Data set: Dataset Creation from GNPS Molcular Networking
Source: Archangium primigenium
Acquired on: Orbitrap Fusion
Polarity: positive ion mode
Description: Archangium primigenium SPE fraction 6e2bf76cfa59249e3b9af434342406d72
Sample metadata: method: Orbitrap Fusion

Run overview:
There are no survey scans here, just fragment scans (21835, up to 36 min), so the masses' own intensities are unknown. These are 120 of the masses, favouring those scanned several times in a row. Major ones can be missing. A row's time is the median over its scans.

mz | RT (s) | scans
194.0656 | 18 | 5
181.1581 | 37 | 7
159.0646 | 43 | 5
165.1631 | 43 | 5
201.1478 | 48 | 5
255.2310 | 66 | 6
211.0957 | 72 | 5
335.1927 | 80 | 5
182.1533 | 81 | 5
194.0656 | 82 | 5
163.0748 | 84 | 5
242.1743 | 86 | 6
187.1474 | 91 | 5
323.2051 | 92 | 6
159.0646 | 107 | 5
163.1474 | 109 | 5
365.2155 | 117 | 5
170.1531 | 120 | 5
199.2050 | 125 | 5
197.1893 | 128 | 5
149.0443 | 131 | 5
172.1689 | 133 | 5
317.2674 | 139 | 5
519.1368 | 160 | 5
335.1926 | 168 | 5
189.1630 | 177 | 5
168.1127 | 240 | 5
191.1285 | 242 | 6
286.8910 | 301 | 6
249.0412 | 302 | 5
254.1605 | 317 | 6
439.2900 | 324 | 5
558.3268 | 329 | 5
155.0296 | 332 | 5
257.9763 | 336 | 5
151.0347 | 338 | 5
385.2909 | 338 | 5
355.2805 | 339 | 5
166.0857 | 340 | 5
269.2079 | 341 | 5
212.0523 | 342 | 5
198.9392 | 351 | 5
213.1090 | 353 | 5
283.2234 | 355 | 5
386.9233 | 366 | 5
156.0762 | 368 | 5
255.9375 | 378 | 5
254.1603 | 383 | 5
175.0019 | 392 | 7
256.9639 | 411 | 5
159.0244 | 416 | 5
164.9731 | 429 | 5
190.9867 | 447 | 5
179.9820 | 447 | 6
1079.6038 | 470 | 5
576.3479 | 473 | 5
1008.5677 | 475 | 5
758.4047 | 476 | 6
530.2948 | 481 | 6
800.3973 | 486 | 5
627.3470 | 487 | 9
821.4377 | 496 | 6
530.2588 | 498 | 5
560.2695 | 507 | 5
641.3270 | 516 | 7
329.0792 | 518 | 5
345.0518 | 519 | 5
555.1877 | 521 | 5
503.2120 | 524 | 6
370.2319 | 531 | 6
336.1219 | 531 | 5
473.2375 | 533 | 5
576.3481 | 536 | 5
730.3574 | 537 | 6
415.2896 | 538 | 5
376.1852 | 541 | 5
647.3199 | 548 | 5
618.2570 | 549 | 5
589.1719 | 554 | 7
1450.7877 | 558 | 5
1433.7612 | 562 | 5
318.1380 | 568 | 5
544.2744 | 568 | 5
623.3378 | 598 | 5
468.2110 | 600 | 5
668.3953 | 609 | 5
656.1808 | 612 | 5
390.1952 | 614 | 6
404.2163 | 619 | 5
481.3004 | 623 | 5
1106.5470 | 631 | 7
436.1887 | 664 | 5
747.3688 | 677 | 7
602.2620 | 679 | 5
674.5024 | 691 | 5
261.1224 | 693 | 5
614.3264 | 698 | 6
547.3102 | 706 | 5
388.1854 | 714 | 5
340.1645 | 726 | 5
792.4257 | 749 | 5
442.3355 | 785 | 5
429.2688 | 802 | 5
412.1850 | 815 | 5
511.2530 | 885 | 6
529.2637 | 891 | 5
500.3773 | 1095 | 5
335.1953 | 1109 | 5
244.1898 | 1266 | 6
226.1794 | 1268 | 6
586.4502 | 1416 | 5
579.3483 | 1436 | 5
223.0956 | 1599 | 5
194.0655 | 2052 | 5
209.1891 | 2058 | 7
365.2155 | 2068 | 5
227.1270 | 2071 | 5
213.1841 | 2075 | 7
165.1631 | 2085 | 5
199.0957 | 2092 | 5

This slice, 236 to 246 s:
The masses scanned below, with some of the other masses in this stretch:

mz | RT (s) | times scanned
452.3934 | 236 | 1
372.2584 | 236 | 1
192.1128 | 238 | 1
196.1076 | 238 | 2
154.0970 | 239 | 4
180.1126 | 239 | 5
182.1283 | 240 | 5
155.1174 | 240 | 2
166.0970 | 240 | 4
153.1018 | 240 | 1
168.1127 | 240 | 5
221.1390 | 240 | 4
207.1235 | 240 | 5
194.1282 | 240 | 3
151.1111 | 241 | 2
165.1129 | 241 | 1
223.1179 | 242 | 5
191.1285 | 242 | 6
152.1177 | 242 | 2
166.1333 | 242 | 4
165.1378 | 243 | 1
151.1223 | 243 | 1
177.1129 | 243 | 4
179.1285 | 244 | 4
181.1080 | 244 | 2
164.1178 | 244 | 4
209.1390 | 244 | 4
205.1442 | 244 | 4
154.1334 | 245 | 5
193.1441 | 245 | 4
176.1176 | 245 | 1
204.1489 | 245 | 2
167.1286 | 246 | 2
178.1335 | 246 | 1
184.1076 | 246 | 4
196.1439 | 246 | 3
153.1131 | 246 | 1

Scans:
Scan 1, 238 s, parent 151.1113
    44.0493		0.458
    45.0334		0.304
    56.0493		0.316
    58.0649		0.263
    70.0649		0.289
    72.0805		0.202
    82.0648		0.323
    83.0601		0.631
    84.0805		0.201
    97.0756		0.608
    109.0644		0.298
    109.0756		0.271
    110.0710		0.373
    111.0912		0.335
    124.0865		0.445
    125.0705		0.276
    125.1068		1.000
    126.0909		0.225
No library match. No formula scored well. Mass differences fit C3H6 to 109.0644. Low-mass fragments fit 124.0865 C6H10N3+, 111.0912 C6H11N2+, 110.0710 C5H8N3+, 109.0756 C6H9N2+, 109.0644 C7H9O+, 97.0756 C5H9N2+, 84.0805 C5H10N+, 83.0601 C4H7N2+, 82.0648 C5H8N+, 45.0334 C2H5O+.

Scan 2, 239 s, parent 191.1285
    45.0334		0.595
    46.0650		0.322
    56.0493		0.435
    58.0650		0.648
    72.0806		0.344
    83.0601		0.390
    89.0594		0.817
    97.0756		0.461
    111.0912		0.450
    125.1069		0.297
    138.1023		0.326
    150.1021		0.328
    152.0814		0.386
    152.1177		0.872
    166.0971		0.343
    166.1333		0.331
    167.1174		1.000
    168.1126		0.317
Best ion formula, uncertain: C10H15N4+. A better scan would help confirm this. Estimated probability 0.71.
Peak formulas, by exact mass:
- 46.0650 C2H8N+ (loss of C8H7N3)
- 56.0493 C3H6N+ (loss of C7H9N3)
- 58.0650 C3H8N+ (loss of C7H7N3)
- 72.0806 C4H10N+ (loss of C6H5N3)
- 83.0601 C4H7N2+ (loss of C6H8N2)
- 97.0756 C5H9N2+ (loss of C5H6N2)
- 111.0912 C6H11N2+ (loss of C4H4N2)
- 125.1069 C7H13N2+ (loss of C3H2N2)
- 138.1023 C7H12N3+ (loss of C3H3N)
- 150.1021 C8H12N3+ (loss of C2H3N)
- 152.1177 C8H14N3+ (loss of C2HN)

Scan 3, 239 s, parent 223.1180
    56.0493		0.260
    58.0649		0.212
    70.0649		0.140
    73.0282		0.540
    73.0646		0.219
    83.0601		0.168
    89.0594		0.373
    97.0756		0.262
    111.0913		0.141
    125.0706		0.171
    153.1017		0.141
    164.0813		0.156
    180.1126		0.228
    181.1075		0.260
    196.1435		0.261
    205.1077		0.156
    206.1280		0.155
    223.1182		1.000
Best ion formula, uncertain: C10H15N4O2+. Estimated probability 0.88.
Peak formulas, by exact mass:
- 56.0493 C3H6N+ (loss of C7H9N3O2)
- 58.0649 C3H8N+ (loss of C7H7N3O2)
- 70.0649 C4H8N+ (loss of C6H7N3O2)
- 73.0282 C3H5O2+ (loss of C7H10N4)
- 73.0646 C4H9O+ (loss of C6H6N4O)
- 83.0601 C4H7N2+ (loss of C6H8N2O2)
- 97.0756 C5H9N2+ (loss of C5H6N2O2)
- 111.0913 C6H11N2+ (loss of C4H4N2O2)
- 125.0706 C6H9N2O+ (loss of C4H6N2O)
- 153.1017 C8H13N2O+ (loss of C2H2N2O)
- 164.0813 C8H10N3O+ (loss of C2H5NO)
- 180.1126 C9H14N3O+ (loss of HNCO)
- 181.1075 C8H13N4O+ (loss of C2H2O)
- 205.1077 C10H13N4O+ (loss of H2O)
- 223.1182 C10H15N4O2+ (precursor)

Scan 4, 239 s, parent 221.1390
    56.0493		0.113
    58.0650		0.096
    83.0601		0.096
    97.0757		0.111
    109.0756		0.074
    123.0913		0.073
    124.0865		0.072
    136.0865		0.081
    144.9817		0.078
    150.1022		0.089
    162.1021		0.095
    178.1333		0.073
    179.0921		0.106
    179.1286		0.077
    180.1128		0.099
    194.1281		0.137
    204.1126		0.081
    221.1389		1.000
Best ion formula, uncertain: C11H17N4O+. Estimated probability 0.83.
Peak formulas, by exact mass:
- 56.0493 C3H6N+ (loss of C8H11N3O)
- 58.0650 C3H8N+ (loss of C8H9N3O)
- 83.0601 C4H7N2+ (loss of C7H10N2O)
- 97.0757 C5H9N2+ (loss of C6H8N2O)
- 109.0756 C6H9N2+ (loss of C5H8N2O)
- 123.0913 C7H11N2+ (loss of C4H6N2O)
- 124.0865 C6H10N3+ (loss of C5H7NO)
- 136.0865 C7H10N3+ (loss of C4H7NO)
- 150.1022 C8H12N3+ (loss of C3H5NO)
- 162.1021 C9H12N3+ (loss of C2H5NO)
- 178.1333 C10H16N3+ (loss of HNCO)
- 179.0921 C8H11N4O+ (loss of C3H6)
- 179.1286 C9H15N4+ (loss of C2H2O)
- 180.1128 C9H14N3O+ (loss of C2H3N)
- 194.1281 C10H16N3O+ (loss of HCN)
- 204.1126 C11H14N3O+ (loss of NH3)
- 221.1389 C11H17N4O+ (precursor)

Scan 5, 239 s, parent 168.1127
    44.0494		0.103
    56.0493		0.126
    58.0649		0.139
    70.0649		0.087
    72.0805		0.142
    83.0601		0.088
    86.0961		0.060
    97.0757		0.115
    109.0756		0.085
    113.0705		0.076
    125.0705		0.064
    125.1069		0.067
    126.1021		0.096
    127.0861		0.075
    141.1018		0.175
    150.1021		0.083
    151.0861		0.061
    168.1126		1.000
Composition C8H14N3O+; not identified further. Estimated probability 0.93.
Peak formulas, by exact mass:
- 44.0494 C2H6N+ (loss of C6H8N2O)
- 56.0493 C3H6N+ (loss of C5H8N2O)
- 58.0649 C3H8N+ (loss of C5H6N2O)
- 70.0649 C4H8N+ (loss of C4H6N2O)
- 72.0805 C4H10N+ (loss of C4H4N2O)
- 83.0601 C4H7N2+ (loss of C4H7NO)
- 86.0961 C5H12N+ (loss of C3H2N2O)
- 97.0757 C5H9N2+ (loss of C3H5NO)
- 109.0756 C6H9N2+ (loss of C2H5NO)
- 113.0705 C5H9N2O+ (loss of C3H5N)
- 125.0705 C6H9N2O+ (loss of C2H5N)
- 125.1069 C7H13N2+ (loss of HNCO)
- 126.1021 C6H12N3+ (loss of C2H2O)
- 127.0861 C6H11N2O+ (loss of C2H3N)
- 141.1018 C7H13N2O+ (loss of HCN)
- 150.1021 C8H12N3+ (loss of H2O)
- 151.0861 C8H11N2O+ (loss of NH3)
- 168.1126 C8H14N3O+ (precursor)

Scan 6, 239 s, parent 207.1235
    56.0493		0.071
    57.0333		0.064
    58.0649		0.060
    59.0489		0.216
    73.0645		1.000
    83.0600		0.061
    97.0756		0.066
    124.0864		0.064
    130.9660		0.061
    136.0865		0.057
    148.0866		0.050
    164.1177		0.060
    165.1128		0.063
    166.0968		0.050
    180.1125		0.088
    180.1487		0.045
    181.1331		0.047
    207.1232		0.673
Best ion formula, uncertain: C10H15N4O+. Estimated probability 0.82.
Peak formulas, by exact mass:
- 56.0493 C3H6N+ (loss of C7H9N3O)
- 57.0333 C3H5O+ (loss of C7H10N4)
- 58.0649 C3H8N+ (loss of C7H7N3O)
- 59.0489 C3H7O+ (loss of C7H8N4)
- 73.0645 C4H9O+ (loss of C6H6N4)
- 83.0600 C4H7N2+ (loss of C6H8N2O)
- 97.0756 C5H9N2+ (loss of C5H6N2O)
- 124.0864 C6H10N3+ (loss of C4H5NO)
- 136.0865 C7H10N3+ (loss of C3H5NO)
- 148.0866 C8H10N3+ (loss of C2H5NO)
- 164.1177 C9H14N3+ (loss of HNCO)
- 165.1128 C8H13N4+ (loss of C2H2O)
- 166.0968 C8H12N3O+ (loss of C2H3N)
- 180.1125 C9H14N3O+ (loss of HCN)
- 207.1232 C10H15N4O+ (precursor)

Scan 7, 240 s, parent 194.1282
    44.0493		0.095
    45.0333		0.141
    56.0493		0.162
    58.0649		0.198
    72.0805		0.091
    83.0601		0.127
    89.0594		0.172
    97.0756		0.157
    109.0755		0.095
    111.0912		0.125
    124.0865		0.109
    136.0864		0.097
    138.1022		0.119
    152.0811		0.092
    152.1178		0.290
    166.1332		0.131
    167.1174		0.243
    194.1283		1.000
Best ion formula, uncertain: C10H16N3O+. May be an in-source fragment. Estimated probability 0.78.
Peak formulas, by exact mass:
- 44.0493 C2H6N+ (loss of C8H10N2O)
- 45.0333 C2H5O+ (loss of C8H11N3)
- 56.0493 C3H6N+ (loss of C7H10N2O)
- 58.0649 C3H8N+ (loss of C7H8N2O)
- 72.0805 C4H10N+ (loss of C6H6N2O)
- 83.0601 C4H7N2+ (loss of C6H9NO)
- 97.0756 C5H9N2+ (loss of C5H7NO)
- 109.0755 C6H9N2+ (loss of C4H7NO)
- 111.0912 C6H11N2+ (loss of C4H5NO)
- 124.0865 C6H10N3+ (loss of C4H6O)
- 136.0864 C7H10N3+ (loss of C3H6O)
- 138.1022 C7H12N3+ (loss of C3H4O)
- 152.0811 C7H10N3O+ (loss of C3H6)
- 152.1178 C8H14N3+ (loss of C2H2O)
- 166.1332 C9H16N3+ (loss of CO)
- 167.1174 C9H15N2O+ (loss of HCN)
- 194.1283 C10H16N3O+ (precursor)

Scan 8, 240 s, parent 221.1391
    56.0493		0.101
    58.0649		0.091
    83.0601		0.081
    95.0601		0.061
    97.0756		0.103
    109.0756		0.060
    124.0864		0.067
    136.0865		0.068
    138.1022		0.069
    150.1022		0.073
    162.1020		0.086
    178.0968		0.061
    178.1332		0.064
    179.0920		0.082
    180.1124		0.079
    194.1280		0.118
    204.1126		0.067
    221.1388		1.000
Best ion formula, uncertain: C11H17N4O+. Estimated probability 0.83.
Peak formulas, by exact mass:
- 56.0493 C3H6N+ (loss of C8H11N3O)
- 58.0649 C3H8N+ (loss of C8H9N3O)
- 83.0601 C4H7N2+ (loss of C7H10N2O)
- 95.0601 C5H7N2+ (loss of C6H10N2O)
- 97.0756 C5H9N2+ (loss of C6H8N2O)
- 109.0756 C6H9N2+ (loss of C5H8N2O)
- 124.0864 C6H10N3+ (loss of C5H7NO)
- 136.0865 C7H10N3+ (loss of C4H7NO)
- 138.1022 C7H12N3+ (loss of C4H5NO)
- 150.1022 C8H12N3+ (loss of C3H5NO)
- 162.1020 C9H12N3+ (loss of C2H5NO)
- 178.0968 C9H12N3O+ (loss of C2H5N)
- 178.1332 C10H16N3+ (loss of HNCO)
- 179.0920 C8H11N4O+ (loss of C3H6)
- 180.1124 C9H14N3O+ (loss of C2H3N)
- 194.1280 C10H16N3O+ (loss of HCN)
- 204.1126 C11H14N3O+ (loss of NH3)
- 221.1388 C11H17N4O+ (precursor)

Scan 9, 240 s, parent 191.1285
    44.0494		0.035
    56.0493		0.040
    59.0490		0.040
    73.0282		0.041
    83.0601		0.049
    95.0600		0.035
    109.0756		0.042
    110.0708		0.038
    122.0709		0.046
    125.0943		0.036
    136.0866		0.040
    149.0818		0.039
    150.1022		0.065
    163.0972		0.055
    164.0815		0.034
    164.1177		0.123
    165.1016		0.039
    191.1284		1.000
Best ion formula, uncertain: C10H15N4+. Estimated probability 0.72.
Peak formulas, by exact mass:
- 44.0494 C2H6N+ (loss of C8H9N3)
- 56.0493 C3H6N+ (loss of C7H9N3)
- 83.0601 C4H7N2+ (loss of C6H8N2)
- 95.0600 C5H7N2+ (loss of C5H8N2)
- 109.0756 C6H9N2+ (loss of C4H6N2)
- 110.0708 C5H8N3+ (loss of C5H7N)
- 122.0709 C6H8N3+ (loss of C4H7N)
- 136.0866 C7H10N3+ (loss of C3H5N)
- 149.0818 C7H9N4+ (loss of C3H6)
- 150.1022 C8H12N3+ (loss of C2H3N)
- 163.0972 C8H11N4+ (loss of C2H4)
- 164.1177 C9H14N3+ (loss of HCN)
- 191.1284 C10H15N4+ (precursor)

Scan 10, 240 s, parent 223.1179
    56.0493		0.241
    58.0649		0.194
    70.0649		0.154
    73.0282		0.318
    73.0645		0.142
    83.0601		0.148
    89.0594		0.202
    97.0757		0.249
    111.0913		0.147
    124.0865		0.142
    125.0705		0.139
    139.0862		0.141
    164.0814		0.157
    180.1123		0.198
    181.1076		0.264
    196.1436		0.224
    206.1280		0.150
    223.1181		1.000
Best ion formula, uncertain: C10H15N4O2+. A better scan would help confirm this. Estimated probability 0.86.
Peak formulas, by exact mass:
- 56.0493 C3H6N+ (loss of C7H9N3O2)
- 58.0649 C3H8N+ (loss of C7H7N3O2)
- 70.0649 C4H8N+ (loss of C6H7N3O2)
- 73.0282 C3H5O2+ (loss of C7H10N4)
- 73.0645 C4H9O+ (loss of C6H6N4O)
- 83.0601 C4H7N2+ (loss of C6H8N2O2)
- 97.0757 C5H9N2+ (loss of C5H6N2O2)
- 111.0913 C6H11N2+ (loss of C4H4N2O2)
- 124.0865 C6H10N3+ (loss of C4H5NO2)
- 125.0705 C6H9N2O+ (loss of C4H6N2O)
- 139.0862 C7H11N2O+ (loss of C3H4N2O)
- 164.0814 C8H10N3O+ (loss of C2H5NO)
- 180.1123 C9H14N3O+ (loss of HNCO)
- 181.1076 C8H13N4O+ (loss of C2H2O)
- 223.1181 C10H15N4O2+ (precursor)

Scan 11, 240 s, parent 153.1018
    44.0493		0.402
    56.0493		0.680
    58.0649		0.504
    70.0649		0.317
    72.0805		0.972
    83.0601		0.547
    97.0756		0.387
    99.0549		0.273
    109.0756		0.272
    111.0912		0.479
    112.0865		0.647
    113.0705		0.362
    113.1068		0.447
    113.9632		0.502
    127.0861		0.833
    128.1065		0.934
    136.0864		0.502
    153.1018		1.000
Best ion formula, uncertain: C8H13N2O+. Estimated probability 0.61.
Peak formulas, by exact mass:
- 44.0493 C2H6N+ (loss of C6H7NO)
- 56.0493 C3H6N+ (loss of C5H7NO)
- 58.0649 C3H8N+ (loss of C5H5NO)
- 70.0649 C4H8N+ (loss of C4H5NO)
- 72.0805 C4H10N+ (loss of C4H3NO)
- 83.0601 C4H7N2+ (loss of C4H6O)
- 97.0756 C5H9N2+ (loss of C3H4O)
- 99.0549 C4H7N2O+ (loss of C4H6)
- 109.0756 C6H9N2+ (loss of C2H4O)
- 111.0912 C6H11N2+ (loss of C2H2O)
- 113.0705 C5H9N2O+ (loss of C3H4)
- 127.0861 C6H11N2O+ (loss of C2H2)
- 153.1018 C8H13N2O+ (precursor)

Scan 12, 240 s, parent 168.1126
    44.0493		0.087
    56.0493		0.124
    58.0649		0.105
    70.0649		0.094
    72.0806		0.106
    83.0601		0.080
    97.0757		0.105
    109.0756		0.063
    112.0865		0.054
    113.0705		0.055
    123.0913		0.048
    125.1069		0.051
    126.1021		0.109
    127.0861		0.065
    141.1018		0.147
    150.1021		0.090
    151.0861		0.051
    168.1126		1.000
Composition C8H14N3O+; not identified further. Estimated probability 0.93.
Peak formulas, by exact mass:
- 44.0493 C2H6N+ (loss of C6H8N2O)
- 56.0493 C3H6N+ (loss of C5H8N2O)
- 58.0649 C3H8N+ (loss of C5H6N2O)
- 70.0649 C4H8N+ (loss of C4H6N2O)
- 72.0806 C4H10N+ (loss of C4H4N2O)
- 83.0601 C4H7N2+ (loss of C4H7NO)
- 97.0757 C5H9N2+ (loss of C3H5NO)
- 109.0756 C6H9N2+ (loss of C2H5NO)
- 112.0865 C5H10N3+ (loss of C3H4O)
- 113.0705 C5H9N2O+ (loss of C3H5N)
- 123.0913 C7H11N2+ (loss of CH3NO)
- 125.1069 C7H13N2+ (loss of HNCO)
- 126.1021 C6H12N3+ (loss of C2H2O)
- 127.0861 C6H11N2O+ (loss of C2H3N)
- 141.1018 C7H13N2O+ (loss of HCN)
- 150.1021 C8H12N3+ (loss of H2O)
- 151.0861 C8H11N2O+ (loss of NH3)
- 168.1126 C8H14N3O+ (precursor)

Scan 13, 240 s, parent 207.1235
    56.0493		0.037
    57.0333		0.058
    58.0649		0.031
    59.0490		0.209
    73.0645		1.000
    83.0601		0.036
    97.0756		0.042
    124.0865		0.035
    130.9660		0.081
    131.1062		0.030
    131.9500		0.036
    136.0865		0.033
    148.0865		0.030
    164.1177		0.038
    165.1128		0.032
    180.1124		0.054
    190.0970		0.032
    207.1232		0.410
Best ion formula, uncertain: C10H15N4O+. Estimated probability 0.82.
Peak formulas, by exact mass:
- 57.0333 C3H5O+ (loss of C7H10N4)
- 59.0490 C3H7O+ (loss of C7H8N4)
- 73.0645 C4H9O+ (loss of C6H6N4)
- 97.0756 C5H9N2+ (loss of C5H6N2O)
- 180.1124 C9H14N3O+ (loss of HCN)
- 207.1232 C10H15N4O+ (precursor)

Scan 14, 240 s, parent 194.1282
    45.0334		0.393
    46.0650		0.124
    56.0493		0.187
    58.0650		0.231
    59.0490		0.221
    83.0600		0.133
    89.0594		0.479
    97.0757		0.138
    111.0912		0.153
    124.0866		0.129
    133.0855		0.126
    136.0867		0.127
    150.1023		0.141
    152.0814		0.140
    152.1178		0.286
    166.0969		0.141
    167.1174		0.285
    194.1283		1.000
Best ion formula, uncertain: C10H16N3O+. May be an in-source fragment. Estimated probability 0.77.
Peak formulas, by exact mass:
- 45.0334 C2H5O+ (loss of C8H11N3)
- 46.0650 C2H8N+ (loss of C8H8N2O)
- 56.0493 C3H6N+ (loss of C7H10N2O)
- 58.0650 C3H8N+ (loss of C7H8N2O)
- 59.0490 C3H7O+ (loss of C7H9N3)
- 83.0600 C4H7N2+ (loss of C6H9NO)
- 97.0757 C5H9N2+ (loss of C5H7NO)
- 111.0912 C6H11N2+ (loss of C4H5NO)
- 124.0866 C6H10N3+ (loss of C4H6O)
- 136.0867 C7H10N3+ (loss of C3H6O)
- 150.1023 C8H12N3+ (loss of C2H4O)
- 152.0814 C7H10N3O+ (loss of C3H6)
- 152.1178 C8H14N3+ (loss of C2H2O)
- 166.0969 C8H12N3O+ (loss of C2H4)
- 167.1174 C9H15N2O+ (loss of HCN)
- 194.1283 C10H16N3O+ (precursor)

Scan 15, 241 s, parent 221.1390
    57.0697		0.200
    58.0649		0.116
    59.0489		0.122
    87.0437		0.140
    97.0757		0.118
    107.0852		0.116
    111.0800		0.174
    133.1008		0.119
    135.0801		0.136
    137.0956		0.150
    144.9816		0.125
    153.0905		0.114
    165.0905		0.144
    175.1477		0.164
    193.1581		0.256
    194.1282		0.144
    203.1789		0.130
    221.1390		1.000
Ion C11H17N4O+, likely [M+H]+ of C11H16N4O; structure open. A better scan would help confirm this. Estimated probability 0.73.
Peak formulas, by exact mass:
- 57.0697 C4H9+ (loss of C7H8N4O)
- 58.0649 C3H8N+ (loss of C8H9N3O)
- 59.0489 C3H7O+ (loss of C8H10N4)
- 97.0757 C5H9N2+ (loss of C6H8N2O)
- 107.0852 C8H11+ (loss of C3H6N4O)
- 111.0800 C7H11O+ (loss of C4H6N4)
- 135.0801 C9H11O+ (loss of C2H6N4)
- 137.0956 C9H13O+ (loss of C2H4N4)
- 194.1282 C10H16N3O+ (loss of HCN)
- 221.1390 C11H17N4O+ (precursor)

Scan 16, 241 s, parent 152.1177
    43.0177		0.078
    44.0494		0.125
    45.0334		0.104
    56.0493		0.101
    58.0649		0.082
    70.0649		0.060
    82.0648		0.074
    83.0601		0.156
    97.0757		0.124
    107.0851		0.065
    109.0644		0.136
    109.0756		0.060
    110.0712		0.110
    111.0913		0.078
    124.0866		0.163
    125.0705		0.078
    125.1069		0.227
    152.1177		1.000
Composition C8H14N3+; not identified further. Estimated probability 0.99.
Peak formulas, by exact mass:
- 44.0494 C2H6N+ (loss of C6H8N2)
- 56.0493 C3H6N+ (loss of C5H8N2)
- 58.0649 C3H8N+ (loss of C5H6N2)
- 70.0649 C4H8N+ (loss of C4H6N2)
- 82.0648 C5H8N+ (loss of C3H6N2)
- 83.0601 C4H7N2+ (loss of C4H7N)
- 97.0757 C5H9N2+ (loss of C3H5N)
- 109.0756 C6H9N2+ (loss of C2H5N)
- 110.0712 C5H8N3+ (loss of C3H6)
- 111.0913 C6H11N2+ (loss of C2H3N)
- 124.0866 C6H10N3+ (loss of C2H4)
- 125.1069 C7H13N2+ (loss of HCN)
- 152.1177 C8H14N3+ (precursor)

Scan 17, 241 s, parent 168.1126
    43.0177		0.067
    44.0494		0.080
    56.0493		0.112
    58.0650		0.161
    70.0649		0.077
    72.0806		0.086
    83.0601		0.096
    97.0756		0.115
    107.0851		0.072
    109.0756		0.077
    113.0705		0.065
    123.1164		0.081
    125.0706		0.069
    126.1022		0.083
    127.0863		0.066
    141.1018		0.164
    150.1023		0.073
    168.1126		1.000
Composition C8H14N3O+; not identified further. Estimated probability 0.93.
Peak formulas, by exact mass:
- 43.0177 C2H3O+ (loss of C6H11N3)
- 44.0494 C2H6N+ (loss of C6H8N2O)
- 56.0493 C3H6N+ (loss of C5H8N2O)
- 58.0650 C3H8N+ (loss of C5H6N2O)
- 70.0649 C4H8N+ (loss of C4H6N2O)
- 72.0806 C4H10N+ (loss of C4H4N2O)
- 83.0601 C4H7N2+ (loss of C4H7NO)
- 97.0756 C5H9N2+ (loss of C3H5NO)
- 109.0756 C6H9N2+ (loss of C2H5NO)
- 113.0705 C5H9N2O+ (loss of C3H5N)
- 125.0706 C6H9N2O+ (loss of C2H5N)
- 126.1022 C6H12N3+ (loss of C2H2O)
- 127.0863 C6H11N2O+ (loss of C2H3N)
- 141.1018 C7H13N2O+ (loss of HCN)
- 150.1023 C8H12N3+ (loss of H2O)
- 168.1126 C8H14N3O+ (precursor)

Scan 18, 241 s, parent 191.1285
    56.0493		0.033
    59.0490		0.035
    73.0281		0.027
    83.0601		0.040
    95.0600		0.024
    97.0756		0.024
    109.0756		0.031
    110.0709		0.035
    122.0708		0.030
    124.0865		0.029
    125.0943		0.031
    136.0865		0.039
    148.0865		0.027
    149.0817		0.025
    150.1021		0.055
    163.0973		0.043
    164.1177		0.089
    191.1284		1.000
Best ion formula, uncertain: C10H15N4+. Estimated probability 0.72.
Peak formulas, by exact mass:
- 56.0493 C3H6N+ (loss of C7H9N3)
- 83.0601 C4H7N2+ (loss of C6H8N2)
- 95.0600 C5H7N2+ (loss of C5H8N2)
- 97.0756 C5H9N2+ (loss of C5H6N2)
- 109.0756 C6H9N2+ (loss of C4H6N2)
- 110.0709 C5H8N3+ (loss of C5H7N)
- 122.0708 C6H8N3+ (loss of C4H7N)
- 124.0865 C6H10N3+ (loss of C4H5N)
- 136.0865 C7H10N3+ (loss of C3H5N)
- 148.0865 C8H10N3+ (loss of C2H5N)
- 149.0817 C7H9N4+ (loss of C3H6)
- 150.1021 C8H12N3+ (loss of C2H3N)
- 163.0973 C8H11N4+ (loss of C2H4)
- 164.1177 C9H14N3+ (loss of HCN)
- 191.1284 C10H15N4+ (precursor)

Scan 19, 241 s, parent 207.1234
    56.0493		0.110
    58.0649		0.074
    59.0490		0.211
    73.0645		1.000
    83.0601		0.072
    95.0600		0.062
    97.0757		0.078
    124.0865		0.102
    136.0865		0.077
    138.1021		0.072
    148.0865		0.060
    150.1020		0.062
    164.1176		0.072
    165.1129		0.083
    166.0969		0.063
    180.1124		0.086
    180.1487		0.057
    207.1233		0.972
Best ion formula, uncertain: C10H15N4O+. Estimated probability 0.82.
Peak formulas, by exact mass:
- 56.0493 C3H6N+ (loss of C7H9N3O)
- 58.0649 C3H8N+ (loss of C7H7N3O)
- 59.0490 C3H7O+ (loss of C7H8N4)
- 73.0645 C4H9O+ (loss of C6H6N4)
- 83.0601 C4H7N2+ (loss of C6H8N2O)
- 95.0600 C5H7N2+ (loss of C5H8N2O)
- 97.0757 C5H9N2+ (loss of C5H6N2O)
- 124.0865 C6H10N3+ (loss of C4H5NO)
- 136.0865 C7H10N3+ (loss of C3H5NO)
- 138.1021 C7H12N3+ (loss of C3H3NO)
- 148.0865 C8H10N3+ (loss of C2H5NO)
- 150.1020 C8H12N3+ (loss of C2H3NO)
- 164.1176 C9H14N3+ (loss of HNCO)
- 165.1129 C8H13N4+ (loss of C2H2O)
- 166.0969 C8H12N3O+ (loss of C2H3N)
- 180.1124 C9H14N3O+ (loss of HCN)
- 207.1233 C10H15N4O+ (precursor)

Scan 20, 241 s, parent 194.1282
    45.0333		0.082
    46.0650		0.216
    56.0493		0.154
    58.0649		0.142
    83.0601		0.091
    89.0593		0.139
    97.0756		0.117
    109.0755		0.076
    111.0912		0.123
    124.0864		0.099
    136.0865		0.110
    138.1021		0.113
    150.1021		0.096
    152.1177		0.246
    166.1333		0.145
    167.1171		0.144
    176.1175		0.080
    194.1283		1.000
Best ion formula, uncertain: C10H16N3O+. May be an in-source fragment. Estimated probability 0.77.
Peak formulas, by exact mass:
- 45.0333 C2H5O+ (loss of C8H11N3)
- 46.0650 C2H8N+ (loss of C8H8N2O)
- 56.0493 C3H6N+ (loss of C7H10N2O)
- 58.0649 C3H8N+ (loss of C7H8N2O)
- 83.0601 C4H7N2+ (loss of C6H9NO)
- 97.0756 C5H9N2+ (loss of C5H7NO)
- 109.0755 C6H9N2+ (loss of C4H7NO)
- 111.0912 C6H11N2+ (loss of C4H5NO)
- 124.0864 C6H10N3+ (loss of C4H6O)
- 136.0865 C7H10N3+ (loss of C3H6O)
- 138.1021 C7H12N3+ (loss of C3H4O)
- 150.1021 C8H12N3+ (loss of C2H4O)
- 152.1177 C8H14N3+ (loss of C2H2O)
- 166.1333 C9H16N3+ (loss of CO)
- 167.1171 C9H15N2O+ (loss of HCN)
- 176.1175 C10H14N3+ (loss of H2O)
- 194.1283 C10H16N3O+ (precursor)

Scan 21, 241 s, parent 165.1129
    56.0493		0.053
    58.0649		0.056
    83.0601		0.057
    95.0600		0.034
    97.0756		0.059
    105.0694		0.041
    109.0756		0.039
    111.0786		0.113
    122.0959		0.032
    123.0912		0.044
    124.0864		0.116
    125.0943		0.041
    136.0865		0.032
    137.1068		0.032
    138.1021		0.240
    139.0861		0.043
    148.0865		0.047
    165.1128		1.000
Composition C8H13N4+; not identified further. Estimated probability 1.00.
Peak formulas, by exact mass:
- 56.0493 C3H6N+ (loss of C5H7N3)
- 58.0649 C3H8N+ (loss of C5H5N3)
- 83.0601 C4H7N2+ (loss of C4H6N2)
- 95.0600 C5H7N2+ (loss of C3H6N2)
- 97.0756 C5H9N2+ (loss of C3H4N2)
- 109.0756 C6H9N2+ (loss of C2H4N2)
- 123.0912 C7H11N2+ (loss of CH2N2)
- 124.0864 C6H10N3+ (loss of C2H3N)
- 136.0865 C7H10N3+ (loss of CH3N)
- 138.1021 C7H12N3+ (loss of HCN)
- 148.0865 C8H10N3+ (loss of NH3)
- 165.1128 C8H13N4+ (precursor)

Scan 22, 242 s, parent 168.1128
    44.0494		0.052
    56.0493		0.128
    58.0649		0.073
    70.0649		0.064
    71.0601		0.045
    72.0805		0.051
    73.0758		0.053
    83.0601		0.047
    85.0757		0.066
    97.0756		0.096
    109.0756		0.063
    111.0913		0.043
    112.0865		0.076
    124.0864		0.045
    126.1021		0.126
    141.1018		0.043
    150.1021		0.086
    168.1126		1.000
Composition C8H14N3O+; not identified further. Estimated probability 0.93.
Peak formulas, by exact mass:
- 44.0494 C2H6N+ (loss of C6H8N2O)
- 56.0493 C3H6N+ (loss of C5H8N2O)
- 58.0649 C3H8N+ (loss of C5H6N2O)
- 70.0649 C4H8N+ (loss of C4H6N2O)
- 71.0601 C3H7N2+ (loss of C5H7NO)
- 72.0805 C4H10N+ (loss of C4H4N2O)
- 73.0758 C3H9N2+ (loss of C5H5NO)
- 83.0601 C4H7N2+ (loss of C4H7NO)
- 85.0757 C4H9N2+ (loss of C4H5NO)
- 97.0756 C5H9N2+ (loss of C3H5NO)
- 109.0756 C6H9N2+ (loss of C2H5NO)
- 111.0913 C6H11N2+ (loss of C2H3NO)
- 112.0865 C5H10N3+ (loss of C3H4O)
- 124.0864 C6H10N3+ (loss of C2H4O)
- 126.1021 C6H12N3+ (loss of C2H2O)
- 141.1018 C7H13N2O+ (loss of HCN)
- 150.1021 C8H12N3+ (loss of H2O)
- 168.1126 C8H14N3O+ (precursor)

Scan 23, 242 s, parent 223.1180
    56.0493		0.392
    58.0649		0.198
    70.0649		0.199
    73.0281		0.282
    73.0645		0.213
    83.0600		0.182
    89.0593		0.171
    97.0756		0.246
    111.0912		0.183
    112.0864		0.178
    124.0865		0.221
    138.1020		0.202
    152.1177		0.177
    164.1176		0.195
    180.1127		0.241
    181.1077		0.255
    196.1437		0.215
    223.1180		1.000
Ion C10H15N4O2+, likely [M+H]+ of C10H14N4O2; structure open. A better scan would help confirm this. Estimated probability 0.80.
Peak formulas, by exact mass:
- 56.0493 C3H6N+ (loss of C7H9N3O2)
- 58.0649 C3H8N+ (loss of C7H7N3O2)
- 70.0649 C4H8N+ (loss of C6H7N3O2)
- 73.0281 C3H5O2+ (loss of C7H10N4)
- 73.0645 C4H9O+ (loss of C6H6N4O)
- 83.0600 C4H7N2+ (loss of C6H8N2O2)
- 97.0756 C5H9N2+ (loss of C5H6N2O2)
- 111.0912 C6H11N2+ (loss of C4H4N2O2)
- 112.0864 C5H10N3+ (loss of C5H5NO2)
- 124.0865 C6H10N3+ (loss of C4H5NO2)
- 138.1020 C7H12N3+ (loss of C3H3NO2)
- 152.1177 C8H14N3+ (loss of C2HNO2)
- 164.1176 C9H14N3+ (loss of CHNO2)
- 180.1127 C9H14N3O+ (loss of HNCO)
- 181.1077 C8H13N4O+ (loss of C2H2O)
- 223.1180 C10H15N4O2+ (precursor)

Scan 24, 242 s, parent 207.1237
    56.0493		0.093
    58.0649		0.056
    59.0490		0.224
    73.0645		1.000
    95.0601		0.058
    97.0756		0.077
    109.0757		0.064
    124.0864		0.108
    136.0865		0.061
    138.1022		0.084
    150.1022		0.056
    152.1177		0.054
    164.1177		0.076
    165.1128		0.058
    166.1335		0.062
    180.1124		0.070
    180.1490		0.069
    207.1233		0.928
Best ion formula, uncertain: C10H15N4O+. Estimated probability 0.82.
Peak formulas, by exact mass:
- 56.0493 C3H6N+ (loss of C7H9N3O)
- 58.0649 C3H8N+ (loss of C7H7N3O)
- 59.0490 C3H7O+ (loss of C7H8N4)
- 73.0645 C4H9O+ (loss of C6H6N4)
- 95.0601 C5H7N2+ (loss of C5H8N2O)
- 97.0756 C5H9N2+ (loss of C5H6N2O)
- 109.0757 C6H9N2+ (loss of C4H6N2O)
- 124.0864 C6H10N3+ (loss of C4H5NO)
- 136.0865 C7H10N3+ (loss of C3H5NO)
- 138.1022 C7H12N3+ (loss of C3H3NO)
- 150.1022 C8H12N3+ (loss of C2H3NO)
- 152.1177 C8H14N3+ (loss of C2HNO)
- 164.1177 C9H14N3+ (loss of HNCO)
- 165.1128 C8H13N4+ (loss of C2H2O)
- 180.1124 C9H14N3O+ (loss of HCN)
- 207.1233 C10H15N4O+ (precursor)

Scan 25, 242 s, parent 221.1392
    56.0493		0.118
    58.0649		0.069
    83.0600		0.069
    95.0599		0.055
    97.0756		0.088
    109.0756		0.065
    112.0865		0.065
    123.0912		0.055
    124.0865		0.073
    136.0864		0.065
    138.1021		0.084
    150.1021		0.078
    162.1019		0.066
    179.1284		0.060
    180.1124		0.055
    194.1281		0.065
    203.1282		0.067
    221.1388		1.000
Best ion formula, uncertain: C11H17N4O+. A better scan would help confirm this. Estimated probability 0.81.
Peak formulas, by exact mass:
- 56.0493 C3H6N+ (loss of C8H11N3O)
- 58.0649 C3H8N+ (loss of C8H9N3O)
- 83.0600 C4H7N2+ (loss of C7H10N2O)
- 95.0599 C5H7N2+ (loss of C6H10N2O)
- 97.0756 C5H9N2+ (loss of C6H8N2O)
- 109.0756 C6H9N2+ (loss of C5H8N2O)
- 112.0865 C5H10N3+ (loss of C6H7NO)
- 123.0912 C7H11N2+ (loss of C4H6N2O)
- 124.0865 C6H10N3+ (loss of C5H7NO)
- 136.0864 C7H10N3+ (loss of C4H7NO)
- 138.1021 C7H12N3+ (loss of C4H5NO)
- 150.1021 C8H12N3+ (loss of C3H5NO)
- 162.1019 C9H12N3+ (loss of C2H5NO)
- 179.1284 C9H15N4+ (loss of C2H2O)
- 180.1124 C9H14N3O+ (loss of C2H3N)
- 194.1281 C10H16N3O+ (loss of HCN)
- 203.1282 C11H15N4+ (loss of H2O)
- 221.1388 C11H17N4O+ (precursor)

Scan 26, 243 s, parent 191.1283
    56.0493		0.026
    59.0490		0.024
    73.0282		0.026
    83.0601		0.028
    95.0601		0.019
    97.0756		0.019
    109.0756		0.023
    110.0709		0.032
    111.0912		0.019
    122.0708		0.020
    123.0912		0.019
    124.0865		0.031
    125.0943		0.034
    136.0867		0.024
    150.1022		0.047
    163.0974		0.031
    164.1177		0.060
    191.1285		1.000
Best ion formula, uncertain: C10H15N4+. Estimated probability 0.82.
Peak formulas, by exact mass:
- 56.0493 C3H6N+ (loss of C7H9N3)
- 83.0601 C4H7N2+ (loss of C6H8N2)
- 95.0601 C5H7N2+ (loss of C5H8N2)
- 97.0756 C5H9N2+ (loss of C5H6N2)
- 109.0756 C6H9N2+ (loss of C4H6N2)
- 110.0709 C5H8N3+ (loss of C5H7N)
- 111.0912 C6H11N2+ (loss of C4H4N2)
- 122.0708 C6H8N3+ (loss of C4H7N)
- 123.0912 C7H11N2+ (loss of C3H4N2)
- 124.0865 C6H10N3+ (loss of C4H5N)
- 136.0867 C7H10N3+ (loss of C3H5N)
- 150.1022 C8H12N3+ (loss of C2H3N)
- 163.0974 C8H11N4+ (loss of C2H4)
- 164.1177 C9H14N3+ (loss of HCN)
- 191.1285 C10H15N4+ (precursor)

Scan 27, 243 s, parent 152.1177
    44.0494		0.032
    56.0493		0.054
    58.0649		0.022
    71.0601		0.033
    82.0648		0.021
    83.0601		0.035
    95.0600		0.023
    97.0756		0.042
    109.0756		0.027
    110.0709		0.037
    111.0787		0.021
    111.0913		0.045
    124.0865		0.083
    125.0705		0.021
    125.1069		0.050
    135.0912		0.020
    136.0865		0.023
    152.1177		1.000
Composition C8H14N3+; not identified further. Estimated probability 0.99.
Peak formulas, by exact mass:
- 44.0494 C2H6N+ (loss of C6H8N2)
- 56.0493 C3H6N+ (loss of C5H8N2)
- 58.0649 C3H8N+ (loss of C5H6N2)
- 71.0601 C3H7N2+ (loss of C5H7N)
- 82.0648 C5H8N+ (loss of C3H6N2)
- 83.0601 C4H7N2+ (loss of C4H7N)
- 95.0600 C5H7N2+ (loss of C3H7N)
- 97.0756 C5H9N2+ (loss of C3H5N)
- 109.0756 C6H9N2+ (loss of C2H5N)
- 110.0709 C5H8N3+ (loss of C3H6)
- 111.0913 C6H11N2+ (loss of C2H3N)
- 124.0865 C6H10N3+ (loss of C2H4)
- 125.1069 C7H13N2+ (loss of HCN)
- 135.0912 C8H11N2+ (loss of NH3)
- 136.0865 C7H10N3+ (loss of CH4)
- 152.1177 C8H14N3+ (precursor)

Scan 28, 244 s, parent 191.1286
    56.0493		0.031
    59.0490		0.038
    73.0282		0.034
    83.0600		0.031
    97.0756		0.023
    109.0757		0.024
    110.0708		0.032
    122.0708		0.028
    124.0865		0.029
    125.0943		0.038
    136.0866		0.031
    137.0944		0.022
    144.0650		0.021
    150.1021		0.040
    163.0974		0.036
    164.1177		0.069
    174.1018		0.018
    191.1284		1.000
Best ion formula, uncertain: C10H15N4+. Estimated probability 0.72.
Peak formulas, by exact mass:
- 56.0493 C3H6N+ (loss of C7H9N3)
- 83.0600 C4H7N2+ (loss of C6H8N2)
- 97.0756 C5H9N2+ (loss of C5H6N2)
- 109.0757 C6H9N2+ (loss of C4H6N2)
- 110.0708 C5H8N3+ (loss of C5H7N)
- 122.0708 C6H8N3+ (loss of C4H7N)
- 124.0865 C6H10N3+ (loss of C4H5N)
- 136.0866 C7H10N3+ (loss of C3H5N)
- 137.0944 C7H11N3+•
- 150.1021 C8H12N3+ (loss of C2H3N)
- 163.0974 C8H11N4+ (loss of C2H4)
- 164.1177 C9H14N3+ (loss of HCN)
- 174.1018 C10H12N3+ (loss of NH3)
- 191.1284 C10H15N4+ (precursor)

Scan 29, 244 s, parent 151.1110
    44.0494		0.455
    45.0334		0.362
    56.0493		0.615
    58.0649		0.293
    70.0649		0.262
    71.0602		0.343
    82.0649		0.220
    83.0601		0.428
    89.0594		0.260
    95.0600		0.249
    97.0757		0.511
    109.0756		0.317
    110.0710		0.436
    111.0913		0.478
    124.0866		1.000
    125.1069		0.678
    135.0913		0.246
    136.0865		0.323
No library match. No formula scored well. Low-mass fragments fit 136.0865 C7H10N3+, 135.0913 C8H11N2+, 124.0866 C6H10N3+, 111.0913 C6H11N2+, 110.0710 C5H8N3+, 109.0756 C6H9N2+, 97.0757 C5H9N2+, 95.0600 C5H7N2+, 83.0601 C4H7N2+, 82.0649 C5H8N+, 45.0334 C2H5O+.

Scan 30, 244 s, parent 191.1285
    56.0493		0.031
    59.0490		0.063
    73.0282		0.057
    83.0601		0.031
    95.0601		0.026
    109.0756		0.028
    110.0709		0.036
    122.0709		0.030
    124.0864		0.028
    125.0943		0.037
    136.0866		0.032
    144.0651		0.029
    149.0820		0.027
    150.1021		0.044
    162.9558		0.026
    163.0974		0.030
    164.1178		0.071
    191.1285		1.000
Best ion formula, uncertain: C10H15N4+. Estimated probability 0.82.
Peak formulas, by exact mass:
- 56.0493 C3H6N+ (loss of C7H9N3)
- 83.0601 C4H7N2+ (loss of C6H8N2)
- 95.0601 C5H7N2+ (loss of C5H8N2)
- 109.0756 C6H9N2+ (loss of C4H6N2)
- 110.0709 C5H8N3+ (loss of C5H7N)
- 122.0709 C6H8N3+ (loss of C4H7N)
- 124.0864 C6H10N3+ (loss of C4H5N)
- 136.0866 C7H10N3+ (loss of C3H5N)
- 149.0820 C7H9N4+ (loss of C3H6)
- 150.1021 C8H12N3+ (loss of C2H3N)
- 163.0974 C8H11N4+ (loss of C2H4)
- 164.1178 C9H14N3+ (loss of HCN)
- 191.1285 C10H15N4+ (precursor)

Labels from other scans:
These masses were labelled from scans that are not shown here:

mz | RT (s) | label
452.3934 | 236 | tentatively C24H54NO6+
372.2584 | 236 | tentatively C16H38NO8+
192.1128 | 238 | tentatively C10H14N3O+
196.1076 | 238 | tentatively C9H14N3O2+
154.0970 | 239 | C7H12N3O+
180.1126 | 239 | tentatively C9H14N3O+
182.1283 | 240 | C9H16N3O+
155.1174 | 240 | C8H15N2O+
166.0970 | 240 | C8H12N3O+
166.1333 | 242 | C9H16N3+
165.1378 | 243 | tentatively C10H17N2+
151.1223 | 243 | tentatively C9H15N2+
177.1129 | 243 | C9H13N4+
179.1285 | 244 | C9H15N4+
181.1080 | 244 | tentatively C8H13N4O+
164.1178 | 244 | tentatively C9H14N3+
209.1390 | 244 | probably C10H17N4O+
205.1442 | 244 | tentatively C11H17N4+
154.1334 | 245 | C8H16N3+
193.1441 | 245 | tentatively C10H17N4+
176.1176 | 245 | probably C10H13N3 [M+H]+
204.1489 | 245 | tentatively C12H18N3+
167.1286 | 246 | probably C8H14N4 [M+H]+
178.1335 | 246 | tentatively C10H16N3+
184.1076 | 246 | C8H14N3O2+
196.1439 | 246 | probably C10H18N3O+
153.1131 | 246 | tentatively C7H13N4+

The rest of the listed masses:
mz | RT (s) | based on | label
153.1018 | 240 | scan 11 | tentatively C8H13N2O+
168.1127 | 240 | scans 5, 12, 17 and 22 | C8H14N3O+
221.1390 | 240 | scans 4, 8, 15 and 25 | probably C11H16N4O [M+H]+
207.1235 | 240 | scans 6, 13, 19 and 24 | tentatively C10H15N4O+
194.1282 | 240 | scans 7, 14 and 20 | tentatively C10H16N3O+
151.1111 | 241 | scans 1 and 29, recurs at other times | unassigned (perhaps background, or a peak's tail)
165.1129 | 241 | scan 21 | C8H13N4+
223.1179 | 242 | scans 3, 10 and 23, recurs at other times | probably C10H14N4O2 [M+H]+ (perhaps background, or a peak's tail)
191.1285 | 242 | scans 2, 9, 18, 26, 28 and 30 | tentatively C10H15N4+
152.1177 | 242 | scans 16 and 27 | C8H14N3+